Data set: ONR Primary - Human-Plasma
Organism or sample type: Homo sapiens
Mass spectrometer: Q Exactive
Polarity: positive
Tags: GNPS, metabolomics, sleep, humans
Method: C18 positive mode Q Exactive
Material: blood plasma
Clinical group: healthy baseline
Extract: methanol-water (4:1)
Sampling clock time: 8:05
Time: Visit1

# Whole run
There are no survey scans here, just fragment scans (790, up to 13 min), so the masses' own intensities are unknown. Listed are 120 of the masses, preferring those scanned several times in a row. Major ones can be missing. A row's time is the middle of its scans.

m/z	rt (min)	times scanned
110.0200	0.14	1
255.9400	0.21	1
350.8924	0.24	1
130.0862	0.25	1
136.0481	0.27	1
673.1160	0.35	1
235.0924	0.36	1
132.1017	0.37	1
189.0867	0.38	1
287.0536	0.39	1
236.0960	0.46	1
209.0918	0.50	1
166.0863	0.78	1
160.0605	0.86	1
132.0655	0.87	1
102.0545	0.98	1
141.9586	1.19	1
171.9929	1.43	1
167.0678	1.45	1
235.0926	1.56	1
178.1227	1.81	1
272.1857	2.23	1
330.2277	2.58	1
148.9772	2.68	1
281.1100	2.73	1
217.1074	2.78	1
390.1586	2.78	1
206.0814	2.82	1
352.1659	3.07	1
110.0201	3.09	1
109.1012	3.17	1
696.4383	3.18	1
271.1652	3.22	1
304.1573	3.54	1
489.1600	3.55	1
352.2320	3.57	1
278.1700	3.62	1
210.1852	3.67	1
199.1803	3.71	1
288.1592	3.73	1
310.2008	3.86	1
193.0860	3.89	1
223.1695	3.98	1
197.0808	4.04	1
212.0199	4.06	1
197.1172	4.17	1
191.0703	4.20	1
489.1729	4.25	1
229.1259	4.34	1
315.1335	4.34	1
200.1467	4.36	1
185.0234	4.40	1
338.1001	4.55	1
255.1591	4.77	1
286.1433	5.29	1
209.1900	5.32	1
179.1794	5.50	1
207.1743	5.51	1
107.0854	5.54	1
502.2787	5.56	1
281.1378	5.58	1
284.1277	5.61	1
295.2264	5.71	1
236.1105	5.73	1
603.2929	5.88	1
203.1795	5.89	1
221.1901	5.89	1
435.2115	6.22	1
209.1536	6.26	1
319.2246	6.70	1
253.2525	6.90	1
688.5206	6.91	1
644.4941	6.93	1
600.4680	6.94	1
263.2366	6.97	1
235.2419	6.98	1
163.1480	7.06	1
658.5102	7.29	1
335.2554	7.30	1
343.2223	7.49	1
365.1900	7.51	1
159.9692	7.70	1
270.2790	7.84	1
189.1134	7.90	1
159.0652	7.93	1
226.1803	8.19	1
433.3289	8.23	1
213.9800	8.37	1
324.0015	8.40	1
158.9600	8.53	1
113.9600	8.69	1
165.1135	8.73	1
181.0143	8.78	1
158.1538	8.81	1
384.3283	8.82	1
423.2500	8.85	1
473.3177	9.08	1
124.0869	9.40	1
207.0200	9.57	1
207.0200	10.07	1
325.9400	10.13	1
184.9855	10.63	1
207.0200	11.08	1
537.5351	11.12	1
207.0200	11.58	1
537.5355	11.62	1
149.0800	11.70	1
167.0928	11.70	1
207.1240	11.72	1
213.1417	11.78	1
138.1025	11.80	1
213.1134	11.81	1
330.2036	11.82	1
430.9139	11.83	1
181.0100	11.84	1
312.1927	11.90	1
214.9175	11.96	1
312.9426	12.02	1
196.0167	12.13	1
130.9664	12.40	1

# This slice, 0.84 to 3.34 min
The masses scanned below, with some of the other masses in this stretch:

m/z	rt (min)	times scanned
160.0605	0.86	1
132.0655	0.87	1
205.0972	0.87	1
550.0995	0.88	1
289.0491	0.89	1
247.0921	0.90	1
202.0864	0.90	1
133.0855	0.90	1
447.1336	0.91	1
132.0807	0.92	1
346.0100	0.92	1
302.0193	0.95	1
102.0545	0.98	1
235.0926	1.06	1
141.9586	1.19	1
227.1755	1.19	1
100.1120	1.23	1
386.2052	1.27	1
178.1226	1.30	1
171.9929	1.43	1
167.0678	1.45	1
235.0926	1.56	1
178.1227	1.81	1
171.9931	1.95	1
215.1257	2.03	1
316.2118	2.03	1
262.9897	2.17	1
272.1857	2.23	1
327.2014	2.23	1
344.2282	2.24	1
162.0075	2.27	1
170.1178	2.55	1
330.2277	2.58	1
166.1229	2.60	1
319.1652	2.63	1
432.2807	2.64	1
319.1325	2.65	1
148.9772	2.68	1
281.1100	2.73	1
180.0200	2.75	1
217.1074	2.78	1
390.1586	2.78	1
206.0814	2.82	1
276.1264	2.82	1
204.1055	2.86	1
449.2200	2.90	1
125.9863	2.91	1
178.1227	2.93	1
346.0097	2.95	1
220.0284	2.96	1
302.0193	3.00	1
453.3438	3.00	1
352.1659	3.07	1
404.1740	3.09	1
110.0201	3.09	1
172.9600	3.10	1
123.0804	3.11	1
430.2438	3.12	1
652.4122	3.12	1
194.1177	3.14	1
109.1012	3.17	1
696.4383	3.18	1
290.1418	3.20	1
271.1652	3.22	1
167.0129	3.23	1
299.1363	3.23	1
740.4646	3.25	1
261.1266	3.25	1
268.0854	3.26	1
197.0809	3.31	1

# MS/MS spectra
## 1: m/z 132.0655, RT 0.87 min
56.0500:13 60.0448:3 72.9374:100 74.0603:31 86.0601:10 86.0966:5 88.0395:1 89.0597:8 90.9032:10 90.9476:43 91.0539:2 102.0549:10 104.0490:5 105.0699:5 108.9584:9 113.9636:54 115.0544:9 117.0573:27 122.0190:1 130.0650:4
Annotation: Ion formula C5H10NO3+; adduct and structure open. This scan alone may not settle the call. Much of the strong signal is not assigned to this ion.

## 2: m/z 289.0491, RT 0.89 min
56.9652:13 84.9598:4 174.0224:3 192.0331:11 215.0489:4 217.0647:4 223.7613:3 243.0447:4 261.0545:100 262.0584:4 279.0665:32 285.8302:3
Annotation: Ion formula probably C18H9O4+. This scan alone may not settle the call. (p = 0.70).
Peaks: m/z 217.0647 C16H9O+ (C2O3 lost); m/z 261.0545 C17H9O3+ (CO lost)

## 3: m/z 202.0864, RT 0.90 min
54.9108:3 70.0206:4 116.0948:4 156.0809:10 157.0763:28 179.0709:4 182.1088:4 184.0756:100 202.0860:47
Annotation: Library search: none. Formula candidates: C12H12NO2+, score 0.94. The first would be C12H11NO2 as [M+H]+. Under C12H12NO2+: peaks explained: 184.0756 C12H10NO+, 156.0809 C11H10N+. Losses from the precursor: H2O to 184.0756.

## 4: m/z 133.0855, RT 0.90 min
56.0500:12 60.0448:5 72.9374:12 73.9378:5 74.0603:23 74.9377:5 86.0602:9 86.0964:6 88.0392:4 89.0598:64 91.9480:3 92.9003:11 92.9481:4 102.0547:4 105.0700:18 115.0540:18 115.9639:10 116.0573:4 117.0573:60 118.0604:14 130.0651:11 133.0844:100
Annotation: Ion formula probably C6H13O3+. This scan alone may not settle the call.

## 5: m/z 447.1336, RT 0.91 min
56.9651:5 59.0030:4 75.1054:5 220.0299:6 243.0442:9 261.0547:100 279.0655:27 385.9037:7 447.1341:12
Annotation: Ion formula probably C28H19N2O4+. This scan alone may not settle the call. (p = 0.80).
Peaks: m/z 261.0547 C17H9O3+ (C11H10N2O lost); m/z 279.0655 C17H11O4+ (C11H8N2 lost); m/z 447.1341 precursor

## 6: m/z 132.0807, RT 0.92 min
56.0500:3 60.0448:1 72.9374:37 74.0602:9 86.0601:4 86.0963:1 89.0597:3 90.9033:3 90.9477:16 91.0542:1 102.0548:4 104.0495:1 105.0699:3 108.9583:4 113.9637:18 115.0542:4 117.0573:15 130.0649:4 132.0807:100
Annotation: Ion formula C9H10N+; adduct and structure open.

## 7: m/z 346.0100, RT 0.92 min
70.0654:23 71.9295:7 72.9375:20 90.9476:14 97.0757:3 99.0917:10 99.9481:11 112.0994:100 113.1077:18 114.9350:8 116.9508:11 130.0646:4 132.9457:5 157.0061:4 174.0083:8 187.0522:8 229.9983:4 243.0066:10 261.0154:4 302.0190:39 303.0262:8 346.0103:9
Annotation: Likely iron adduct ion: FeC10H14N2O8+. (p = 0.67)

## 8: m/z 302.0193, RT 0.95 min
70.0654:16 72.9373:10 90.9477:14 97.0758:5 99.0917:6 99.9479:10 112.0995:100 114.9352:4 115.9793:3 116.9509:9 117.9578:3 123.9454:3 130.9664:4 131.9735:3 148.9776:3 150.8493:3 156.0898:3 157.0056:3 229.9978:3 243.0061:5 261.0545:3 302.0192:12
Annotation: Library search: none. No confident formula. Low-mass fragments fit 99.0917 C5H11N2+, 70.0654 C4H8N+. Possible markers: 70.0654 (proline immonium).

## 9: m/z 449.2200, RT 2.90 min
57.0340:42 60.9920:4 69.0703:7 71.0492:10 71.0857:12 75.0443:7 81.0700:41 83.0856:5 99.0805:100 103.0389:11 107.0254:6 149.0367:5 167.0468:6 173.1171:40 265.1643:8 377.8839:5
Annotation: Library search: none. Formula candidates: C24H34ClN2O4+, score 0.15. Low-mass fragments fit 173.1171 C9H17O3+, 103.0389 C4H7O3+, 99.0805 C6H11O+, 83.0856 C6H11+, 81.0700 C6H9+, 75.0443 C3H7O2+, 71.0857 C5H11+, 71.0492 C4H7O+, 69.0703 C5H9+, 57.0340 C3H5O+.

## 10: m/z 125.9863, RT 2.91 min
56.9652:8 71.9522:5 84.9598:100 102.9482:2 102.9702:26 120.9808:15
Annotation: Likely calcium adduct ion: CaC3H4NO2+. (p = 0.65)

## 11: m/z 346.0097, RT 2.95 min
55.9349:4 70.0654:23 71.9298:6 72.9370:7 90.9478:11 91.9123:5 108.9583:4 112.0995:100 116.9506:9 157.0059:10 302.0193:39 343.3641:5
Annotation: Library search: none. No confident formula. Losses from the precursor: CO2 to 302.0193. Low-mass fragments fit 70.0654 C4H8N+. Possible markers: 70.0654 (proline immonium).

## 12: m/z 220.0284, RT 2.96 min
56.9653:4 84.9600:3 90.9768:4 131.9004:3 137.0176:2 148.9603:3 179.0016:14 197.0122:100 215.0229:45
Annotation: Reads as metal adduct ion. (p = 0.87)

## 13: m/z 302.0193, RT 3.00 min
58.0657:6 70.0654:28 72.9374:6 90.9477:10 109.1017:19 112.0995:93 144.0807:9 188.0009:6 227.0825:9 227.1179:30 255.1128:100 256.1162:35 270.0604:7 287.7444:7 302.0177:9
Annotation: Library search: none. No confident formula. Low-mass fragments fit 70.0654 C4H8N+, 58.0657 C3H8N+. Possible markers: 70.0654 (proline immonium).

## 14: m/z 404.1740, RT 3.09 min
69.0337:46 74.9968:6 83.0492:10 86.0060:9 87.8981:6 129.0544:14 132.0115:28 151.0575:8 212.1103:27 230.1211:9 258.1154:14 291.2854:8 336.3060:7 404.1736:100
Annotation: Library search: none. Formula candidates: C18H30NO7S+, score 0.66. Under C18H30NO7S+: fragments: 258.1154 C12H20NO3S+, 230.1211 C11H20NO2S+, 212.1103 C11H18NOS+, 151.0575 C9H11S+, 129.0544 C6H9O3+, 83.0492 C5H7O+, 69.0337 C4H5O+. Losses from the precursor: C6H10O4 to 258.1154.

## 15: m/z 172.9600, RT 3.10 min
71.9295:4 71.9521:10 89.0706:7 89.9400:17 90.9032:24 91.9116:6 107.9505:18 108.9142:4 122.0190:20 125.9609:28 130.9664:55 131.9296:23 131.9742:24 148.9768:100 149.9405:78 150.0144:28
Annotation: Reads as inorganic or metal-containing ion. (p = 0.80)

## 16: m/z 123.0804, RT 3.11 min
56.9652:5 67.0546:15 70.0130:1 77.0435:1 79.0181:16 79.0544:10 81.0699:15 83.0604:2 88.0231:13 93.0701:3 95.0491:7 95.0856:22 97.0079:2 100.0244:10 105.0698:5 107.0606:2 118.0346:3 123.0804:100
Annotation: Ion C8H11O+, likely [M+H]+ of C8H10O; structure open. (p = 0.85).
Peaks: m/z 67.0546 C5H7+ (C3H4O lost); m/z 79.0181 C5H3O+ (C3H8 lost); m/z 79.0544 C6H7+ (C2H4O lost); m/z 81.0699 C6H9+ (C2H2O lost); m/z 93.0701 C7H9+ (CH2O lost); m/z 95.0491 C6H7O+ (C2H4 lost); m/z 95.0856 C7H11+ (CO lost); m/z 105.0698 C8H9+ (H2O lost); m/z 123.0804 precursor

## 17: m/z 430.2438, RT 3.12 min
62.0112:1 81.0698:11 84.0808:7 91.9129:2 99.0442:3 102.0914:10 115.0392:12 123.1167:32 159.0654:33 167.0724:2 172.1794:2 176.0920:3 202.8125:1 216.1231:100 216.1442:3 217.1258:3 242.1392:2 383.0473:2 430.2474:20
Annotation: Likely COC(=O)CCC(=O)OCCN1C(C)(C)CC(OC(=O)CCC(=O)OC)CC1(C)C (C21H35NO8, [M+H]+). (p = 0.78). Likely class: Carboxylic acids and derivatives.
Possible structures for C21H35NO8 [M+H]+ (probability): COC(=O)CCC(=O)OCCN1C(C)(C)CC(OC(=O)CCC(=O)OC)CC1(C)C: 78%; other: 22%
Peaks: m/z 81.0698 C6H9+; m/z 84.0808 C5H10N+ tetrahydropyridinium (piperidine type); m/z 102.0914 C5H12NO+; m/z 115.0392 C5H7O3+; m/z 123.1167 C9H15+; m/z 159.0654 C7H11O4+; m/z 216.1231 C10H18NO4+; m/z 430.2474 precursor

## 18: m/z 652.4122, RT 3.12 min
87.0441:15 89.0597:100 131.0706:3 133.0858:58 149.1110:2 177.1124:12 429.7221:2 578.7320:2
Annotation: Likely HO-PEG14-OH, OCCOCCOCCOCCOCCOCCOCCOCCOCCOCCOCCOCCOCCOCCO (C28H58O15, [M+NH4]+). (p = 0.86). Likely class: Organooxygen compounds.
Possible structures for C28H58O15 [M+NH4]+ (probability): HO-PEG14-OH, OCCOCCOCCOCCOCCOCCOCCOCCOCCOCCOCCOCCOCCOCCO: 86%; other: 14%
Peaks: m/z 87.0441 C4H7O2+; m/z 89.0597 C4H9O2+; m/z 133.0858 C6H13O3+; m/z 177.1124 C8H17O4+

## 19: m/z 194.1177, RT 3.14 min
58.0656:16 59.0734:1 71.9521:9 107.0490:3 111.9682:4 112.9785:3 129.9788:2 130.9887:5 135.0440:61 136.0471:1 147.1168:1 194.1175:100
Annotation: Ion C11H16NO2+, likely [M]+ of C11H16NO2; structure open. (p = 0.81).
Possible structures for C11H16NO2 [M]+ (probability): (4-carboxyphenyl)methyl-trimethylazanium, C[N+](C)(C)Cc1ccc(C(=O)O)cc1: 48%; (3-carboxyphenyl)methyl-trimethylazanium, C[N+](C)(C)Cc1cccc(C(=O)O)c1: 3%; other: 49%
Peaks: m/z 58.0656 C3H8N+ (C8H8O2 lost); m/z 107.0490 C7H7O+ (C4H9NO lost); m/z 135.0440 C8H7O2+ (C3H9N lost); m/z 194.1175 precursor

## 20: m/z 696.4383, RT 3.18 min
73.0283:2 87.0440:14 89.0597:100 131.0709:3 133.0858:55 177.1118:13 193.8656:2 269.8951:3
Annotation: Likely HO-PEG15-OH, OCCOCCOCCOCCOCCOCCOCCOCCOCCOCCOCCOCCOCCOCCOCCO (C30H62O16, [M+NH4]+). (p = 0.89).
Possible structures for C30H62O16 [M+NH4]+ (probability): HO-PEG15-OH, OCCOCCOCCOCCOCCOCCOCCOCCOCCOCCOCCOCCOCCOCCOCCO: 89%; other: 11%
Peaks: m/z 87.0440 C4H7O2+; m/z 89.0597 C4H9O2+; m/z 133.0858 C6H13O3+; m/z 177.1118 C8H17O4+

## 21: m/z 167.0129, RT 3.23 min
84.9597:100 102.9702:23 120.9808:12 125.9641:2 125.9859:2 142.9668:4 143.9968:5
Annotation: Reads as inorganic or metal-containing ion. (p = 0.80)

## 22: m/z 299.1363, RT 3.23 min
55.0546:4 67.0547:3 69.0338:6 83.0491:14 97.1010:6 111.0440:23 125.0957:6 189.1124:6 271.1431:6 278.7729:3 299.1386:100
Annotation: Ion formula probably C17H19N2O3+. (p = 0.69).
Peaks: m/z 55.0546 C4H7+; m/z 67.0547 C5H7+; m/z 69.0338 C4H5O+; m/z 83.0491 C5H7O+; m/z 97.1010 C7H13+; m/z 111.0440 C6H7O2+ (C11H12N2O lost); m/z 125.0957 C8H13O+ (C9H6N2O2 lost); m/z 271.1431 C16H19N2O2+ (CO lost); m/z 299.1386 precursor

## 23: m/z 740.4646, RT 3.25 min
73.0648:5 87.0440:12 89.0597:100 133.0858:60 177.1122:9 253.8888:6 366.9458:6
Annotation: Likely HO-PEG16-OH, OCCOCCOCCOCCOCCOCCOCCOCCOCCOCCOCCOCCOCCOCCOCCOCCO (C32H66O17, [M+NH4]+). (p = 0.83). Likely class: Organooxygen compounds.
Possible structures for C32H66O17 [M+NH4]+ (probability): HO-PEG16-OH, OCCOCCOCCOCCOCCOCCOCCOCCOCCOCCOCCOCCOCCOCCOCCOCCO: 83%; other: 17%
Peaks: m/z 73.0648 C4H9O+; m/z 87.0440 C4H7O2+; m/z 89.0597 C4H9O2+; m/z 133.0858 C6H13O3+; m/z 177.1122 C8H17O4+

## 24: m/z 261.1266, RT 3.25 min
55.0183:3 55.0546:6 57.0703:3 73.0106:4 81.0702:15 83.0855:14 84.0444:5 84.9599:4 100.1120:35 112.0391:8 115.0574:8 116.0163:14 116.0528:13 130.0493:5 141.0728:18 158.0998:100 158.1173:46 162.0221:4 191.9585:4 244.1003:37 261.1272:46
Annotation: [M+H]+ of C11H20N2O3S; a weak lead is 2-[(2-pentyl-1,3-thiazolidine-4-carbonyl)amino]acetic acid, CCCCCC1NC(C(=O)NCC(=O)O)CS1 or something close to it. (p = 0.66).
Peaks: m/z 55.0546 C4H7+; m/z 73.0106 C3H5S+ (C8H16N2O3 lost); m/z 81.0702 C6H9+ (C5H12N2O3S lost); m/z 83.0855 C6H11+ (C5H10N2O3S lost); m/z 84.0444 C4H6NO+ (C7H15NO2S lost); m/z 100.1120 C6H14N+ (C5H7NO3S lost); m/z 112.0391 C5H6NO2+ (C6H15NOS lost); m/z 115.0574 C6H11S+ (C5H10N2O3 lost); m/z 116.0163 C4H6NOS+ (C7H15NO2 lost); m/z 116.0528 C5H10NS+ (C6H11NO3 lost); m/z 130.0493 C5H8NO3+ (C6H13NS lost); m/z 141.0728 C8H13S+ (C3H8N2O3 lost); m/z 158.0998 C8H16NS+ (C3H5NO3 lost); m/z 158.1173 C8H16NO2+ (C3H5NOS lost); m/z 162.0221 C5H8NO3S+ (C6H13N lost); m/z 244.1003 C11H18NO3S+ (NH3 lost); m/z 261.1272 precursor

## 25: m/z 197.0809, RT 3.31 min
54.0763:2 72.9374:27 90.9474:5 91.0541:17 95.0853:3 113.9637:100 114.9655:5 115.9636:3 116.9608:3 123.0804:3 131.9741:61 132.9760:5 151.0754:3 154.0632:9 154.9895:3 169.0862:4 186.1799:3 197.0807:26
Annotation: Ion C10H13O4+, likely [M+H]+ of C10H12O4; structure open. Much of the strong signal is not assigned to this ion.

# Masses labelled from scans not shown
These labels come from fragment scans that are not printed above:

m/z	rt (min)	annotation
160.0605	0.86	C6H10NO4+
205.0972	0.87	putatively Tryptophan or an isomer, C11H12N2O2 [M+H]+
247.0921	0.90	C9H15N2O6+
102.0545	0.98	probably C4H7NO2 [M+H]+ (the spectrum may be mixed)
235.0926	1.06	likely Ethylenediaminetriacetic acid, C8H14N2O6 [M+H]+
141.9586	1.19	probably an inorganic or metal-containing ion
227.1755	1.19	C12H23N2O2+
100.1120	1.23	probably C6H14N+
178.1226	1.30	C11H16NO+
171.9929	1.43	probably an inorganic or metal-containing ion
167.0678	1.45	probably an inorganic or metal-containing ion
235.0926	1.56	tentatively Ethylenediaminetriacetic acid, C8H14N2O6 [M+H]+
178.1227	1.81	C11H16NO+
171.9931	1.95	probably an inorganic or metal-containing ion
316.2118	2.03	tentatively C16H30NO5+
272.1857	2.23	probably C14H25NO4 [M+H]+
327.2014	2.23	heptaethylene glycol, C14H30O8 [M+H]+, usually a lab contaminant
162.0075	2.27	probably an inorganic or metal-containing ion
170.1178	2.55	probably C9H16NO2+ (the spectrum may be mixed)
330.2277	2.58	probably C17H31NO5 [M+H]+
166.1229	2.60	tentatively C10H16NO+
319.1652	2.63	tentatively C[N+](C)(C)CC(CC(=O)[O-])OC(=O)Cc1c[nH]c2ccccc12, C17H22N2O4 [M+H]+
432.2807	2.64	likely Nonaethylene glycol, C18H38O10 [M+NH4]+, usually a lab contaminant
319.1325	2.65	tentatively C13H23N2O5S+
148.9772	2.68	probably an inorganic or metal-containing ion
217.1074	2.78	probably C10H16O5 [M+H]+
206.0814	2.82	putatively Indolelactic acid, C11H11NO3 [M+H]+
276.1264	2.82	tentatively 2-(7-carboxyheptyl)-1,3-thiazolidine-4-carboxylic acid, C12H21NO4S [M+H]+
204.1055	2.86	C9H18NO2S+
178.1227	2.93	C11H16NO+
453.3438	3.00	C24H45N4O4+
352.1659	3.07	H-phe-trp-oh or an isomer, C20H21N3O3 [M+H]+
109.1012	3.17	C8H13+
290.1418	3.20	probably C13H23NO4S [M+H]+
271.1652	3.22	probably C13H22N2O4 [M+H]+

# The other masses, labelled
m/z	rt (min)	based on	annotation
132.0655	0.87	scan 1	probably C5H10NO3+ (the spectrum may be mixed)
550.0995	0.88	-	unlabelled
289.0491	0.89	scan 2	tentatively C18H9O4+
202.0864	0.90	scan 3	unlabelled
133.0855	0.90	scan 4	tentatively C6H13O3+
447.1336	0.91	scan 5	tentatively C28H19N2O4+
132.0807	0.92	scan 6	probably C9H10N+
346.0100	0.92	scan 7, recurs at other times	probably an iron adduct ion (perhaps background, or a peak's tail)
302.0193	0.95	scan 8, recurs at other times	unlabelled (perhaps background, or a peak's tail)
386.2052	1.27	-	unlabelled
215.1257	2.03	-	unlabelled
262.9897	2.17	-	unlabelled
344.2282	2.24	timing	probably [M+NH4]+ of the molecule that gives 327.2014 (heptaethylene glycol), usually a lab contaminant
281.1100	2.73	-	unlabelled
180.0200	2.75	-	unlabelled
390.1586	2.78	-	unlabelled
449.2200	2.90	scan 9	unlabelled
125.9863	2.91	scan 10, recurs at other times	probably a calcium adduct ion (perhaps background, or a peak's tail)
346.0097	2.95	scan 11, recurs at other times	unlabelled (perhaps background, or a peak's tail)
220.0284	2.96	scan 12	probably a metal adduct ion
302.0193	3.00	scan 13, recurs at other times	unlabelled (perhaps background, or a peak's tail)
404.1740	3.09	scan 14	unlabelled
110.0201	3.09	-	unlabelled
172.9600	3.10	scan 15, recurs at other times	probably an inorganic or metal-containing ion (perhaps background, or a peak's tail)
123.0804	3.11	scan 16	probably C8H10O [M+H]+
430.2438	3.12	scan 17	likely COC(=O)CCC(=O)OCCN1C(C)(C)CC(OC(=O)CCC(=O)OC)CC1(C)C, C21H35NO8 [M+H]+, usually a lab contaminant
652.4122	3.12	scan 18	likely HO-PEG14-OH, C28H58O15 [M+NH4]+, usually a lab contaminant
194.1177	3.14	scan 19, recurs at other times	probably C11H16NO2 [M]+ (perhaps background, or a peak's tail)
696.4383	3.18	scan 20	likely HO-PEG15-OH, C30H62O16 [M+NH4]+, usually a lab contaminant
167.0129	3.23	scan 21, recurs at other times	probably an inorganic or metal-containing ion (perhaps background, or a peak's tail)
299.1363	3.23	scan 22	tentatively C17H19N2O3+
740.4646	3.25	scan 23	likely HO-PEG16-OH, C32H66O17 [M+NH4]+, usually a lab contaminant
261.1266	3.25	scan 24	tentatively 2-[(2-pentyl-1,3-thiazolidine-4-carbonyl)amino]acetic acid or an isomer, C11H20N2O3S [M+H]+
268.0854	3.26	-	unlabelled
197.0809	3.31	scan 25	probably C10H12O4 [M+H]+ (the spectrum may be mixed)

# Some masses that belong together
- At 2.23 min, 2 masses probably come from one molecule, heptaethylene glycol (C14H30O8), usually a lab contaminant: 327.2014 [M+H]+ and 344.2282 [M+NH4]+.